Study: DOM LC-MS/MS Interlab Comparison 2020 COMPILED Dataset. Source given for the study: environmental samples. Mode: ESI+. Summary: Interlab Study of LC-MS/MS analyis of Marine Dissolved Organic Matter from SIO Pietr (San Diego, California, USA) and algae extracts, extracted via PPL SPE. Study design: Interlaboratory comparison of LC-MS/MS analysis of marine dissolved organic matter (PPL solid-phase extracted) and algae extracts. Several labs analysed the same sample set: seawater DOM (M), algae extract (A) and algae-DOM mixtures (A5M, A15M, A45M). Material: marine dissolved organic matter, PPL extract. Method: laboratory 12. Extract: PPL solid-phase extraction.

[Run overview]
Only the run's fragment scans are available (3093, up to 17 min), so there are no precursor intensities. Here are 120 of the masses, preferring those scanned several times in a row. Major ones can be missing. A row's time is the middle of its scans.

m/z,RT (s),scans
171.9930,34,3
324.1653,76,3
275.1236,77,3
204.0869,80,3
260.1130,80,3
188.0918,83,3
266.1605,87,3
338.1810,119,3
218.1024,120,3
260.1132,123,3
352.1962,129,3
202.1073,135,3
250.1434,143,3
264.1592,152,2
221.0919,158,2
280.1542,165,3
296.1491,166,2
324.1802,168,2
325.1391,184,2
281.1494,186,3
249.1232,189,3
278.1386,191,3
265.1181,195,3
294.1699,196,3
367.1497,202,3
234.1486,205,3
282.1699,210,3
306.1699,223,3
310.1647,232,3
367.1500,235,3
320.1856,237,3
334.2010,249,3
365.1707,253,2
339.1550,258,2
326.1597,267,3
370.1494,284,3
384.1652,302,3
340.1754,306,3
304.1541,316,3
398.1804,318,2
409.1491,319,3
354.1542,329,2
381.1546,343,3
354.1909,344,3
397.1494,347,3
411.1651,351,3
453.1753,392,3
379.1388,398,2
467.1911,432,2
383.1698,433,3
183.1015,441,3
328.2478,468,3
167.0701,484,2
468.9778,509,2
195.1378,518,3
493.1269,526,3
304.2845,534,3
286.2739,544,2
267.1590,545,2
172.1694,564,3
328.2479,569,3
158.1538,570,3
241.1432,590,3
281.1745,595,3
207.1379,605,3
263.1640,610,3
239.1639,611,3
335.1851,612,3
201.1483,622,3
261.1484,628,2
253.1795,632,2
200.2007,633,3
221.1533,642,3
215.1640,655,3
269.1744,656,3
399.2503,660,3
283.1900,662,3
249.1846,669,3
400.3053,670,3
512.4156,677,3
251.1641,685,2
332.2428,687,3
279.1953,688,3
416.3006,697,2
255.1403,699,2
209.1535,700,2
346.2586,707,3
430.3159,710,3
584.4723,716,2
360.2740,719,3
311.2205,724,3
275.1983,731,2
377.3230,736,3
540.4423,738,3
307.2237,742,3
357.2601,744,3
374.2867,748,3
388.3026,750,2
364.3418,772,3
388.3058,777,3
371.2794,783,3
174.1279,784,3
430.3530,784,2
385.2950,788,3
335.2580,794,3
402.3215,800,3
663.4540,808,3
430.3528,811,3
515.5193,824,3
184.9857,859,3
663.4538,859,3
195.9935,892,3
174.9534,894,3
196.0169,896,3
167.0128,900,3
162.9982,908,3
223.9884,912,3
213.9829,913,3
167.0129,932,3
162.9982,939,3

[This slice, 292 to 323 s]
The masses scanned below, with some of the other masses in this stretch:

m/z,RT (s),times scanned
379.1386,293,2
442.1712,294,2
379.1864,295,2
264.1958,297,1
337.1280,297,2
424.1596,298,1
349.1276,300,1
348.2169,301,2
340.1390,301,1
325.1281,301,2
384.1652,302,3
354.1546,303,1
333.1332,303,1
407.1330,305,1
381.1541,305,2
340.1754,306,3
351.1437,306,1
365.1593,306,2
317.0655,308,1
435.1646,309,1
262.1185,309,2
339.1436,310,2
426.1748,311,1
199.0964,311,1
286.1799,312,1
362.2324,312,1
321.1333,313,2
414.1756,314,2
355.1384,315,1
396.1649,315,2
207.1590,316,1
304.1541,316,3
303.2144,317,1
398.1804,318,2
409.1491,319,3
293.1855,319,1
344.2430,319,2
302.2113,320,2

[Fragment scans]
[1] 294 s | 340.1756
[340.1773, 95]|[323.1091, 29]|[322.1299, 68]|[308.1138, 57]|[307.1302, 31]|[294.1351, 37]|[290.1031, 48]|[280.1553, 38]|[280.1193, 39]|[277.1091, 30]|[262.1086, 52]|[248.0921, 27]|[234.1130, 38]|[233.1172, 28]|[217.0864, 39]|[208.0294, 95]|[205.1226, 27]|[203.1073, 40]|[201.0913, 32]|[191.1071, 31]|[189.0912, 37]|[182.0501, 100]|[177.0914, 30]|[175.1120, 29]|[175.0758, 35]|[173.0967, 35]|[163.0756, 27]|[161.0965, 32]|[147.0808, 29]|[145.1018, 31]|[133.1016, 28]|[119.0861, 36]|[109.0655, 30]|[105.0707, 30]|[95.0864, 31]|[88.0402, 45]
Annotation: Tentative composition C17H26NO6+.
Peak assignments:
  88.0402: C3H6NO2+
  95.0864: C7H11+
  105.0707: C8H9+
  109.0655: C7H9O+
  119.0861: C9H11+
  147.0808: C10H11O+ (C7H15NO5 lost)
  161.0965: C11H13O+ (C6H13NO5 lost)
  163.0756: C10H11O2+ (C7H15NO4 lost)
  173.0967: C12H13O+ (C5H13NO5 lost)
  175.0758: C11H11O2+ (C6H15NO4 lost)
  175.1120: C12H15O+ (C5H11NO5 lost)
  177.0914: C11H13O2+ (C6H13NO4 lost)
  189.0912: C12H13O2+ (C5H13NO4 lost)
  191.1071: C12H15O2+ (C5H11NO4 lost)
  203.1073: C13H15O2+ (C4H11NO4 lost)
  205.1226: C13H17O2+ (C4H9NO4 lost)
  234.1130: C13H16NO3+ (C4H10O3 lost)
  262.1086: C14H16NO4+
  277.1091: C15H17O5+
  280.1193: C14H18NO5+ (C3H8O lost)
  280.1553: C15H22NO4+ (C2H4O2 lost)
  294.1351: C15H20NO5+ (C2H6O lost)
  340.1773: C17H26NO6+ (precursor)

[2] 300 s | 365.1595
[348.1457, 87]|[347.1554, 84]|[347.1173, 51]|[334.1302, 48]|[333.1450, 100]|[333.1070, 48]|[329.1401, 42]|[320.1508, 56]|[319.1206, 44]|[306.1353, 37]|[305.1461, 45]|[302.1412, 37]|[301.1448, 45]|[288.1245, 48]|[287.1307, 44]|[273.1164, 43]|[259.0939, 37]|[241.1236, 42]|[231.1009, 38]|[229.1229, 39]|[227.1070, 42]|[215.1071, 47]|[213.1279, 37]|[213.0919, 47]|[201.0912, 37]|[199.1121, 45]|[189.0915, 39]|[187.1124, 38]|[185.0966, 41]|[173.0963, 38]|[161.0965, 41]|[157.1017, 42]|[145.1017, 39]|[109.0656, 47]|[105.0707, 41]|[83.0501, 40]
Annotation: Likely formula C19H24O7 ([M+H]+, ion C19H25O7+).
Peak assignments:
  83.0501: C5H7O+
  105.0707: C8H9+
  109.0656: C7H9O+
  157.1017: C12H13+
  161.0965: C11H13O+
  173.0963: C12H13O+ (C7H12O6 lost)
  185.0966: C13H13O+ (C6H12O6 lost)
  187.1124: C13H15O+ (C6H10O6 lost)
  189.0915: C12H13O2+ (C7H12O5 lost)
  199.1121: C14H15O+ (C5H10O6 lost)
  201.0912: C13H13O2+ (C6H12O5 lost)
  213.0919: C14H13O2+ (C5H12O5 lost)
  213.1279: C15H17O+ (C4H8O6 lost)
  215.1071: C14H15O2+ (C5H10O5 lost)
  227.1070: C15H15O2+ (C4H10O5 lost)
  229.1229: C15H17O2+ (C4H8O5 lost)
  241.1236: C16H17O2+ (C3H8O5 lost)
  301.1448: C18H21O4+ (CH2O2 + H2O lost)
  329.1401: C19H21O5+ (2 H2O lost)

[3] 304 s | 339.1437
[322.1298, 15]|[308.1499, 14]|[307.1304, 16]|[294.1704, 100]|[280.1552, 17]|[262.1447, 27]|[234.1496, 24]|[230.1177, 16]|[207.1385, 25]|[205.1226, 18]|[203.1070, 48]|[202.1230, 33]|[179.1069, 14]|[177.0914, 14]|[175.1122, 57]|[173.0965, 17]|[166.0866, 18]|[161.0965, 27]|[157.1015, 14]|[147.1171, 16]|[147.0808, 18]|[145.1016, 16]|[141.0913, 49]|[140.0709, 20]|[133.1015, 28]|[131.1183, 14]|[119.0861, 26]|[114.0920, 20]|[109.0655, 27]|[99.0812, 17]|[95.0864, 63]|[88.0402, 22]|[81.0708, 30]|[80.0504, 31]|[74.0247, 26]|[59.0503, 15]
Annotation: The ion is C17H23O7+. This ion alone may not settle the call.
Peak assignments:
  59.0503: C3H7O+
  81.0708: C6H9+
  95.0864: C7H11+
  99.0812: C6H11O+
  109.0655: C7H9O+
  119.0861: C9H11+
  141.0913: C8H13O2+ (C9H10O5 lost)
  147.0808: C10H11O+ (C7H12O6 lost)
  147.1171: C11H15+ (C6H8O7 lost)
  157.1015: C12H13+ (C5H10O7 lost)
  161.0965: C11H13O+ (C6H10O6 lost)
  173.0965: C12H13O+ (C5H10O6 lost)
  175.1122: C12H15O+ (C5H8O6 lost)
  177.0914: C11H13O2+ (C6H10O5 lost)
  179.1069: C11H15O2+ (C6H8O5 lost)
  203.1070: C13H15O2+ (C4H8O5 lost)
  205.1226: C13H17O2+ (C4H6O5 lost)
  207.1385: C13H19O2+ (C4H4O5 lost)

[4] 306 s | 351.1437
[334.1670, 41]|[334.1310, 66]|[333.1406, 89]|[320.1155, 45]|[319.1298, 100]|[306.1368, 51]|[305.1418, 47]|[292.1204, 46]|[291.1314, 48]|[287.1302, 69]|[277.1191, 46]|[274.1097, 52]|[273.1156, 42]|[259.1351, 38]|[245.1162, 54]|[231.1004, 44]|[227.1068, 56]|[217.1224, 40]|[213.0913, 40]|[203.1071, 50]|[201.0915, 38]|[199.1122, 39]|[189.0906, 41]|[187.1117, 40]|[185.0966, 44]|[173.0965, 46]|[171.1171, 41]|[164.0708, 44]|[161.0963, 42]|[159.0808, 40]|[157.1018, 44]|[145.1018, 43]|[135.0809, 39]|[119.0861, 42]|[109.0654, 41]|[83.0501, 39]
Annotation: Likely formula C18H22O7 ([M+H]+, ion C18H23O7+).
Peak assignments:
  83.0501: C5H7O+
  109.0654: C7H9O+
  119.0861: C9H11+
  157.1018: C12H13+ (C6H10O7 lost)
  159.0808: C11H11O+ (C7H12O6 lost)
  161.0963: C11H13O+ (C7H10O6 lost)
  171.1171: C13H15+ (C5H8O7 lost)
  173.0965: C12H13O+ (C6H10O6 lost)
  185.0966: C13H13O+ (C5H10O6 lost)
  187.1117: C13H15O+ (C5H8O6 lost)
  199.1122: C14H15O+ (C4H8O6 lost)
  201.0915: C13H13O2+ (C5H10O5 lost)
  203.1071: C13H15O2+ (C5H8O5 lost)
  213.0913: C14H13O2+ (C4H10O5 lost)
  217.1224: C14H17O2+ (C4H6O5 lost)
  227.1068: C15H15O2+ (C3H8O5 lost)
  259.1351: C16H19O3+ (C2H4O4 lost)
  287.1302: C17H19O4+ (CH2O2 + H2O lost)

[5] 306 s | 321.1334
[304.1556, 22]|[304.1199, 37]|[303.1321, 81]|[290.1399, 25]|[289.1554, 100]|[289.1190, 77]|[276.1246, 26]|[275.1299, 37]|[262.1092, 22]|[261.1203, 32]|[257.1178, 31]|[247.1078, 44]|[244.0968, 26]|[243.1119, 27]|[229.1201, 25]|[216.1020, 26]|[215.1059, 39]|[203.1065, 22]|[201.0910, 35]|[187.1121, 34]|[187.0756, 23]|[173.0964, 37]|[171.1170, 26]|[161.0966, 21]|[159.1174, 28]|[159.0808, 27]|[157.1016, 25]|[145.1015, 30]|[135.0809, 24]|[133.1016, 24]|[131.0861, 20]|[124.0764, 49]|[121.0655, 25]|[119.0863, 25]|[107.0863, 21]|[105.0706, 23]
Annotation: Likely formula C17H20O6 ([M+H]+, ion C17H21O6+).

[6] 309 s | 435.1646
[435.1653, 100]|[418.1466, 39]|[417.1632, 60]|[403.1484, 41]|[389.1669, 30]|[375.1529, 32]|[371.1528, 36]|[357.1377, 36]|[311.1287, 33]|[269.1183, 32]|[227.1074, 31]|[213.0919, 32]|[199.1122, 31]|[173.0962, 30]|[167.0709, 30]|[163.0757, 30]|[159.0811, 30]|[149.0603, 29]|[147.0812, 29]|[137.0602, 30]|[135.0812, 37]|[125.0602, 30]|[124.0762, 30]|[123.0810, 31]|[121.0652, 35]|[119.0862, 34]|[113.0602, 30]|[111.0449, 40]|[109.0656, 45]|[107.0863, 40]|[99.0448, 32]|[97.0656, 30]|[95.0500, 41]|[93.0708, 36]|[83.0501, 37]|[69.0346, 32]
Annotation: Likely formula C22H26O9 ([M+H]+, ion C22H27O9+).
Peak assignments:
  69.0346: C4H5O+
  83.0501: C5H7O+
  93.0708: C7H9+
  95.0500: C6H7O+
  97.0656: C6H9O+
  99.0448: C5H7O2+
  107.0863: C8H11+
  109.0656: C7H9O+
  111.0449: C6H7O2+
  113.0602: C6H9O2+
  119.0862: C9H11+
  121.0652: C8H9O+
  125.0602: C7H9O2+
  137.0602: C8H9O2+
  147.0812: C10H11O+
  149.0603: C9H9O2+
  159.0811: C11H11O+
  163.0757: C10H11O2+
  167.0709: C9H11O3+
  173.0962: C12H13O+
  199.1122: C14H15O+
  213.0919: C14H13O2+
  227.1074: C15H15O2+
  269.1183: C17H17O3+ (C5H10O6 lost)
  311.1287: C19H19O4+ (C3H8O5 lost)
  435.1653: C22H27O9+ (precursor)

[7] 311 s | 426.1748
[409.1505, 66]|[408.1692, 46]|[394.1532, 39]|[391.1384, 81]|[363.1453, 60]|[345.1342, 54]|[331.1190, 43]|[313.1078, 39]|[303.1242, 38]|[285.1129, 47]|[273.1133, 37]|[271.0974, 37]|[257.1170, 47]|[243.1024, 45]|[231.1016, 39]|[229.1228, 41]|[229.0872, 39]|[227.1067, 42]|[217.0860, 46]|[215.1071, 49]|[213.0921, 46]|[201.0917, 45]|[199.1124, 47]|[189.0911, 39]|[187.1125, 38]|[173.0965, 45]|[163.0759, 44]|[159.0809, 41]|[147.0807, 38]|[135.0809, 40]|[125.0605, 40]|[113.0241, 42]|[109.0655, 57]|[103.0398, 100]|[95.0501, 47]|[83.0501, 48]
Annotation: Likely formula C20H24O9 ([M+NH4]+, ion C20H28NO9+). This scan alone may not settle the call.
Peak assignments:
  83.0501: C5H7O+
  95.0501: C6H7O+
  103.0398: C4H7O3+
  109.0655: C7H9O+
  113.0241: C5H5O3+
  125.0605: C7H9O2+
  147.0807: C10H11O+
  159.0809: C11H11O+
  163.0759: C10H11O2+
  173.0965: C12H13O+
  187.1125: C13H15O+
  189.0911: C12H13O2+
  199.1124: C14H15O+
  201.0917: C13H13O2+
  213.0921: C14H13O2+
  215.1071: C14H15O2+
  217.0860: C13H13O3+
  229.0872: C14H13O3+ (C6H15NO6 lost)
  229.1228: C15H17O2+ (C5H11NO7 lost)
  243.1024: C15H15O3+ (C5H13NO6 lost)
  273.1133: C16H17O4+ (C4H11NO5 lost)
  285.1129: C17H17O4+
  303.1242: C17H19O5+ (C3H9NO4 lost)
  313.1078: C18H17O5+
  331.1190: C18H19O6+
  345.1342: C19H21O6+
  363.1453: C19H23O7+ (CH5NO2 lost)
  409.1505: C20H25O9+ (NH3 lost)

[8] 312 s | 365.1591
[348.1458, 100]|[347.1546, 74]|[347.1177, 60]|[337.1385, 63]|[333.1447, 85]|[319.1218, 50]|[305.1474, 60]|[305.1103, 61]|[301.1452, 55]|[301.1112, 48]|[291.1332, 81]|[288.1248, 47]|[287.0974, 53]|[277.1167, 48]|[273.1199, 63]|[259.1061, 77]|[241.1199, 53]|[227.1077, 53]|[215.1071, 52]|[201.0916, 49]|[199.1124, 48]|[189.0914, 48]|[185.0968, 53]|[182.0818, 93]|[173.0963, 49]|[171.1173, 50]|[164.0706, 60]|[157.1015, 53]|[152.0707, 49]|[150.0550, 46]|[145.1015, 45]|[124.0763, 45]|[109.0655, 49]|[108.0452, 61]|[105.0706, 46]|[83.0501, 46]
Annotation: Likely formula C19H24O7 ([M+H]+, ion C19H25O7+).

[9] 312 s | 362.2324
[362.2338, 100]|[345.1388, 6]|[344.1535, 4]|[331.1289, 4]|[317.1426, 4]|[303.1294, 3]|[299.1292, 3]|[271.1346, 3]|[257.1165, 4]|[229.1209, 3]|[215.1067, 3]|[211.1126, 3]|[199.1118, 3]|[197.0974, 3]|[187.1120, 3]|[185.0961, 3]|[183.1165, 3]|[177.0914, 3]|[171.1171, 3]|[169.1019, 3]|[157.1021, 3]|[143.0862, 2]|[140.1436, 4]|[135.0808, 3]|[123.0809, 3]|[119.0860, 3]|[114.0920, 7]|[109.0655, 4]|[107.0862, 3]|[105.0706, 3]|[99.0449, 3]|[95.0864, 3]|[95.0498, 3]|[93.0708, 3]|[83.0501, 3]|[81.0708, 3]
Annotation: Tentative composition C21H32NO4+.
Peak assignments:
  81.0708: C6H9+
  83.0501: C5H7O+
  93.0708: C7H9+
  95.0498: C6H7O+
  95.0864: C7H11+
  99.0449: C5H7O2+
  105.0706: C8H9+
  107.0862: C8H11+
  109.0655: C7H9O+
  114.0920: C6H12NO+
  119.0860: C9H11+
  140.1436: C9H18N+
  143.0862: C11H11+
  157.1021: C12H13+
  169.1019: C13H13+ (C8H19NO4 lost)
  171.1171: C13H15+ (C8H17NO4 lost)
  177.0914: C11H13O2+ (C10H19NO2 lost)
  185.0961: C13H13O+ (C8H19NO3 lost)
  187.1120: C13H15O+ (C8H17NO3 lost)
  197.0974: C14H13O+
  199.1118: C14H15O+ (C7H17NO3 lost)
  215.1067: C14H15O2+ (C7H17NO2 lost)
  362.2338: C21H32NO4+ (precursor)

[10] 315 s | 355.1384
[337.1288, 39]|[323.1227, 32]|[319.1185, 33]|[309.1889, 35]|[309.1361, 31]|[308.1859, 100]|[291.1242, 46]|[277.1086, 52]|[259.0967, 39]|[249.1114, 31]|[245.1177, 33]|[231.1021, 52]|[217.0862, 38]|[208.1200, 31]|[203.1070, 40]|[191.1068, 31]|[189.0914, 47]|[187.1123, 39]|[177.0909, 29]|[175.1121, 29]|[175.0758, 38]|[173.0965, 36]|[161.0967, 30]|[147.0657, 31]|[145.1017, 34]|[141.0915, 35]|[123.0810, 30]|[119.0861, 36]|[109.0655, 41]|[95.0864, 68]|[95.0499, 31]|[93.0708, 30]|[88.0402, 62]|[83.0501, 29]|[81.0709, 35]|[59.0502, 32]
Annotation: Likely formula C17H22O8 ([M+H]+, ion C17H23O8+).
Peak assignments:
  59.0502: C3H7O+
  81.0709: C6H9+
  83.0501: C5H7O+
  93.0708: C7H9+
  95.0499: C6H7O+
  95.0864: C7H11+
  109.0655: C7H9O+
  119.0861: C9H11+
  141.0915: C8H13O2+
  147.0657: C6H11O4+
  161.0967: C11H13O+ (C6H10O7 lost)
  173.0965: C12H13O+ (C5H10O7 lost)
  175.0758: C11H11O2+ (C6H12O6 lost)
  175.1121: C12H15O+ (C5H8O7 lost)
  177.0909: C11H13O2+ (C6H10O6 lost)
  187.1123: C13H15O+ (C4H8O7 lost)
  189.0914: C12H13O2+ (C5H10O6 lost)
  191.1068: C12H15O2+ (C5H8O6 lost)
  203.1070: C13H15O2+ (C4H8O6 lost)
  217.0862: C13H13O3+ (C4H10O5 lost)
  231.1021: C14H15O3+ (C3H8O5 lost)
  245.1177: C15H17O3+ (C2H6O5 lost)
  259.0967: C15H15O4+
  277.1086: C15H17O5+ (C2H6O3 lost)
  291.1242: C16H19O5+ (CH2O2 + H2O lost)
  319.1185: C17H19O6+ (2 H2O lost)
  337.1288: C17H21O7+ (H2O lost)

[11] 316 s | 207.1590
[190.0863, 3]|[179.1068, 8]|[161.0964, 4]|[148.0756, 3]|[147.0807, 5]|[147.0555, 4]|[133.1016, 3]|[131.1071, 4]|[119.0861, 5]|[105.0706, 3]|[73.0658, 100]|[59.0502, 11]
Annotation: Tentative composition C10H23O4+. This spectrum alone may not be enough to confirm it.
Peak assignments:
  59.0502: C3H7O+ (C7H16O3 lost)
  73.0658: C4H9O+ (C6H14O3 lost)
  119.0861: C9H11+

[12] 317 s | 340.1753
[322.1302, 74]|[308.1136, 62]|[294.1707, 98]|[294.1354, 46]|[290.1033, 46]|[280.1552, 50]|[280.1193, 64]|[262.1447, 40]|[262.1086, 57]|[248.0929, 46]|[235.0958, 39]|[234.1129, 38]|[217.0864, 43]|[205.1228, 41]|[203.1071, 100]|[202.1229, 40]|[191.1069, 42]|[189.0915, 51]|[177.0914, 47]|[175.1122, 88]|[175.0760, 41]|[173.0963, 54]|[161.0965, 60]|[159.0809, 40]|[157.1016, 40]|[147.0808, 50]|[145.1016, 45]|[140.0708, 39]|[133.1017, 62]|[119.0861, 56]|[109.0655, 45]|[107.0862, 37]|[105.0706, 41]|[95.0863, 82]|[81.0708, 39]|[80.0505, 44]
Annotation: Likely formula C17H25NO6 ([M+H]+, ion C17H26NO6+).
Peak assignments:
  80.0505: C5H6N+
  81.0708: C6H9+
  95.0863: C7H11+
  105.0706: C8H9+
  107.0862: C8H11+
  109.0655: C7H9O+
  119.0861: C9H11+
  140.0708: C7H10NO2+
  147.0808: C10H11O+ (C7H15NO5 lost)
  157.1016: C12H13+ (C5H13NO6 lost)
  159.0809: C11H11O+ (C6H15NO5 lost)
  161.0965: C11H13O+ (C6H13NO5 lost)
  173.0963: C12H13O+ (C5H13NO5 lost)
  175.0760: C11H11O2+ (C6H15NO4 lost)
  175.1122: C12H15O+ (C5H11NO5 lost)
  177.0914: C11H13O2+ (C6H13NO4 lost)
  189.0915: C12H13O2+ (C5H13NO4 lost)
  191.1069: C12H15O2+ (C5H11NO4 lost)
  202.1229: C13H16NO+ (C4H10O5 lost)
  203.1071: C13H15O2+ (C4H11NO4 lost)
  205.1228: C13H17O2+ (C4H9NO4 lost)
  234.1129: C13H16NO3+ (C4H10O3 lost)
  262.1086: C14H16NO4+
  262.1447: C15H20NO3+ (C2H6O3 lost)
  280.1193: C14H18NO5+ (C3H8O lost)
  280.1552: C15H22NO4+ (C2H4O2 lost)
  294.1354: C15H20NO5+ (C2H6O lost)
  294.1707: C16H24NO4+ (CH2O2 lost)

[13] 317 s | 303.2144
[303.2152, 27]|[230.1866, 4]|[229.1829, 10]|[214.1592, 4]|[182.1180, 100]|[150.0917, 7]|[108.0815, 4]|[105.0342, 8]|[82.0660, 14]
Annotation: Tentative composition C19H28NO2+. What was isolated is the M+1 isotope of that ion.

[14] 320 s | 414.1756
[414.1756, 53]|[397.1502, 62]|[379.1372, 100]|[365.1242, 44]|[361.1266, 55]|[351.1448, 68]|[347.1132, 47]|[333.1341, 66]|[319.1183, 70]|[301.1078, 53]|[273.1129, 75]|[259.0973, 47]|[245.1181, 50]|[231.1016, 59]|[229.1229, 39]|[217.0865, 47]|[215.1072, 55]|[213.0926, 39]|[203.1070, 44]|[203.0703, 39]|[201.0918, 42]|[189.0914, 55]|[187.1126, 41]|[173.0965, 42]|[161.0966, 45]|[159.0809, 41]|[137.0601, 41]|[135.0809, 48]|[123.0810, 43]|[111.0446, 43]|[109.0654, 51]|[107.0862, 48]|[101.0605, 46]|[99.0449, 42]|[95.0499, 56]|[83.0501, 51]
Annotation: The ion is C19H28NO9+.
Peak assignments:
  83.0501: C5H7O+
  95.0499: C6H7O+
  99.0449: C5H7O2+
  101.0605: C5H9O2+
  107.0862: C8H11+
  109.0654: C7H9O+
  111.0446: C6H7O2+
  137.0601: C8H9O2+
  159.0809: C11H11O+
  161.0966: C11H13O+
  173.0965: C12H13O+
  187.1126: C13H15O+
  189.0914: C12H13O2+
  201.0918: C13H13O2+
  203.0703: C12H11O3+
  203.1070: C13H15O2+
  213.0926: C14H13O2+
  215.1072: C14H15O2+ (C5H13NO7 lost)
  217.0865: C13H13O3+ (C6H15NO6 lost)
  229.1229: C15H17O2+ (C4H11NO7 lost)
  245.1181: C15H17O3+ (C4H11NO6 lost)
  273.1129: C16H17O4+
  301.1078: C17H17O5+
  319.1183: C17H19O6+
  333.1341: C18H21O6+
  347.1132: C18H19O7+
  351.1448: C18H23O7+ (CH5NO2 lost)
  365.1242: C18H21O8+
  397.1502: C19H25O9+ (NH3 lost)
  414.1756: C19H28NO9+ (precursor)

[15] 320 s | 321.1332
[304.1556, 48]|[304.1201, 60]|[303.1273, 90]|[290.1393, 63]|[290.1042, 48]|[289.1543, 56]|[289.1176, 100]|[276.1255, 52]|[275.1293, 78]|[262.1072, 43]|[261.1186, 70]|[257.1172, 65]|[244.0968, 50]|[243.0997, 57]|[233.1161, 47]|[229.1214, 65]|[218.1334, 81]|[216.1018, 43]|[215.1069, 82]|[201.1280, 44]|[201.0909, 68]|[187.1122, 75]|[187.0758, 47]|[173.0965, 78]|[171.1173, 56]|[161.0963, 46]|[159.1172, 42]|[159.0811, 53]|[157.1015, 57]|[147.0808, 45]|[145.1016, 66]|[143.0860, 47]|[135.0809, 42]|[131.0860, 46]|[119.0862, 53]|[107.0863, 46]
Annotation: Likely formula C17H20O6 ([M+H]+, ion C17H21O6+).
Peak assignments:
  107.0863: C8H11+
  119.0862: C9H11+
  131.0860: C10H11+ (C7H10O6 lost)
  143.0860: C11H11+ (C6H10O6 lost)
  147.0808: C10H11O+ (C7H10O5 lost)
  157.1015: C12H13+ (C5H8O6 lost)
  159.0811: C11H11O+ (C6H10O5 lost)
  159.1172: C12H15+ (C5H6O6 lost)
  161.0963: C11H13O+ (C6H8O5 lost)
  171.1173: C13H15+ (C4H6O6 lost)
  173.0965: C12H13O+ (C5H8O5 lost)
  187.0758: C12H11O2+ (C5H10O4 lost)
  187.1122: C13H15O+ (C4H6O5 lost)
  201.1280: C14H17O+ (C3H4O5 lost)
  215.1069: C14H15O2+ (C3H6O4 lost)
  275.1293: C16H19O4+ (CH2O2 lost)

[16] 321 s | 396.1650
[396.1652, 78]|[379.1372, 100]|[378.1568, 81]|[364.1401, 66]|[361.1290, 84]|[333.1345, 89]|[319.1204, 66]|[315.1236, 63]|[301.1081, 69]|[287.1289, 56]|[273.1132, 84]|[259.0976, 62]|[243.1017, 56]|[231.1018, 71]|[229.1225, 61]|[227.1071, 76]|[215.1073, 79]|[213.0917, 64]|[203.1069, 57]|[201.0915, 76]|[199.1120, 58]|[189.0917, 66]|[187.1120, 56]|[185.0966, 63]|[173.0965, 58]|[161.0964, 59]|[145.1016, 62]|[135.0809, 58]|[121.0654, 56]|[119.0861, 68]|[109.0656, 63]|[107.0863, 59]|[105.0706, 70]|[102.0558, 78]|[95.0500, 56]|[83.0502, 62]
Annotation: The ion is C19H26NO8+.
Peak assignments:
  83.0502: C5H7O+
  95.0500: C6H7O+
  105.0706: C8H9+
  107.0863: C8H11+
  109.0656: C7H9O+
  119.0861: C9H11+
  121.0654: C8H9O+
  161.0964: C11H13O+
  173.0965: C12H13O+
  185.0966: C13H13O+
  187.1120: C13H15O+
  189.0917: C12H13O2+
  199.1120: C14H15O+ (C5H11NO7 lost)
  201.0915: C13H13O2+ (C6H13NO6 lost)
  203.1069: C13H15O2+ (C6H11NO6 lost)
  213.0917: C14H13O2+ (C5H13NO6 lost)
  215.1073: C14H15O2+ (C5H11NO6 lost)
  227.1071: C15H15O2+ (C4H11NO6 lost)
  229.1225: C15H17O2+ (C4H9NO6 lost)
  231.1018: C14H15O3+ (C5H11NO5 lost)
  259.0976: C15H15O4+ (C4H11NO4 lost)
  273.1132: C16H17O4+ (C3H9NO4 lost)
  287.1289: C17H19O4+ (C2H7NO4 lost)
  301.1081: C17H17O5+
  315.1236: C18H19O5+
  319.1204: C17H19O6+ (C2H7NO2 lost)
  333.1345: C18H21O6+ (CH5NO2 lost)
  361.1290: C19H21O7+ (H2O + NH3 lost)
  364.1401: C18H22NO7+ (CH4O lost)
  378.1568: C19H24NO7+ (H2O lost)
  396.1652: C19H26NO8+ (precursor)

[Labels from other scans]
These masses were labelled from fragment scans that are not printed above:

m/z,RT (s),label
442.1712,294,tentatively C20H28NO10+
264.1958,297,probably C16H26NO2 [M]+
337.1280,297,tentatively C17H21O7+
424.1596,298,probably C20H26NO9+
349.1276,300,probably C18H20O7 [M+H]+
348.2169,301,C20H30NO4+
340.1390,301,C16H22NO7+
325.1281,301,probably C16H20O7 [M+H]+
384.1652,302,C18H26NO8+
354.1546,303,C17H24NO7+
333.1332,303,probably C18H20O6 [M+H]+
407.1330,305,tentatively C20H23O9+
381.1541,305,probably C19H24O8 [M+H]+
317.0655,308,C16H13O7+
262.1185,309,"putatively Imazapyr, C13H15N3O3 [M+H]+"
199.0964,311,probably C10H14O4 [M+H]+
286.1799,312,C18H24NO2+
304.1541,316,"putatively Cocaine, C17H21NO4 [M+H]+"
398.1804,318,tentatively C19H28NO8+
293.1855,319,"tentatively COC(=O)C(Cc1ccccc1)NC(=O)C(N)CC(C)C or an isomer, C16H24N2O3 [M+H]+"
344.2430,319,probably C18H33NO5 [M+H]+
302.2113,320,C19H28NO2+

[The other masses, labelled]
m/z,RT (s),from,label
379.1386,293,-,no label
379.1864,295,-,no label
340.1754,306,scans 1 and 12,probably C17H25NO6 [M+H]+
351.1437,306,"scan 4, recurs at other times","probably C18H22O7 [M+H]+ (perhaps background, or a peak's tail)"
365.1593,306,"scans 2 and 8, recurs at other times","probably C19H24O7 [M+H]+ (perhaps background, or a peak's tail)"
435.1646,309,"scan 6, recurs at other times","probably C22H26O9 [M+H]+ (perhaps background, or a peak's tail)"
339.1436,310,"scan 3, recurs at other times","probably C17H23O7+ (perhaps background, or a peak's tail)"
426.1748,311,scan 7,probably C20H24O9 [M+NH4]+
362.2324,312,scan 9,tentatively C21H32NO4+
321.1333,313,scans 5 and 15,probably C17H20O6 [M+H]+
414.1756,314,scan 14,C19H28NO9+
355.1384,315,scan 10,probably C17H22O8 [M+H]+
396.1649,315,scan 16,C19H26NO8+
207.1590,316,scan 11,tentatively C10H23O4+
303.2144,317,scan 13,perhaps an isotope peak of C19H28NO2+
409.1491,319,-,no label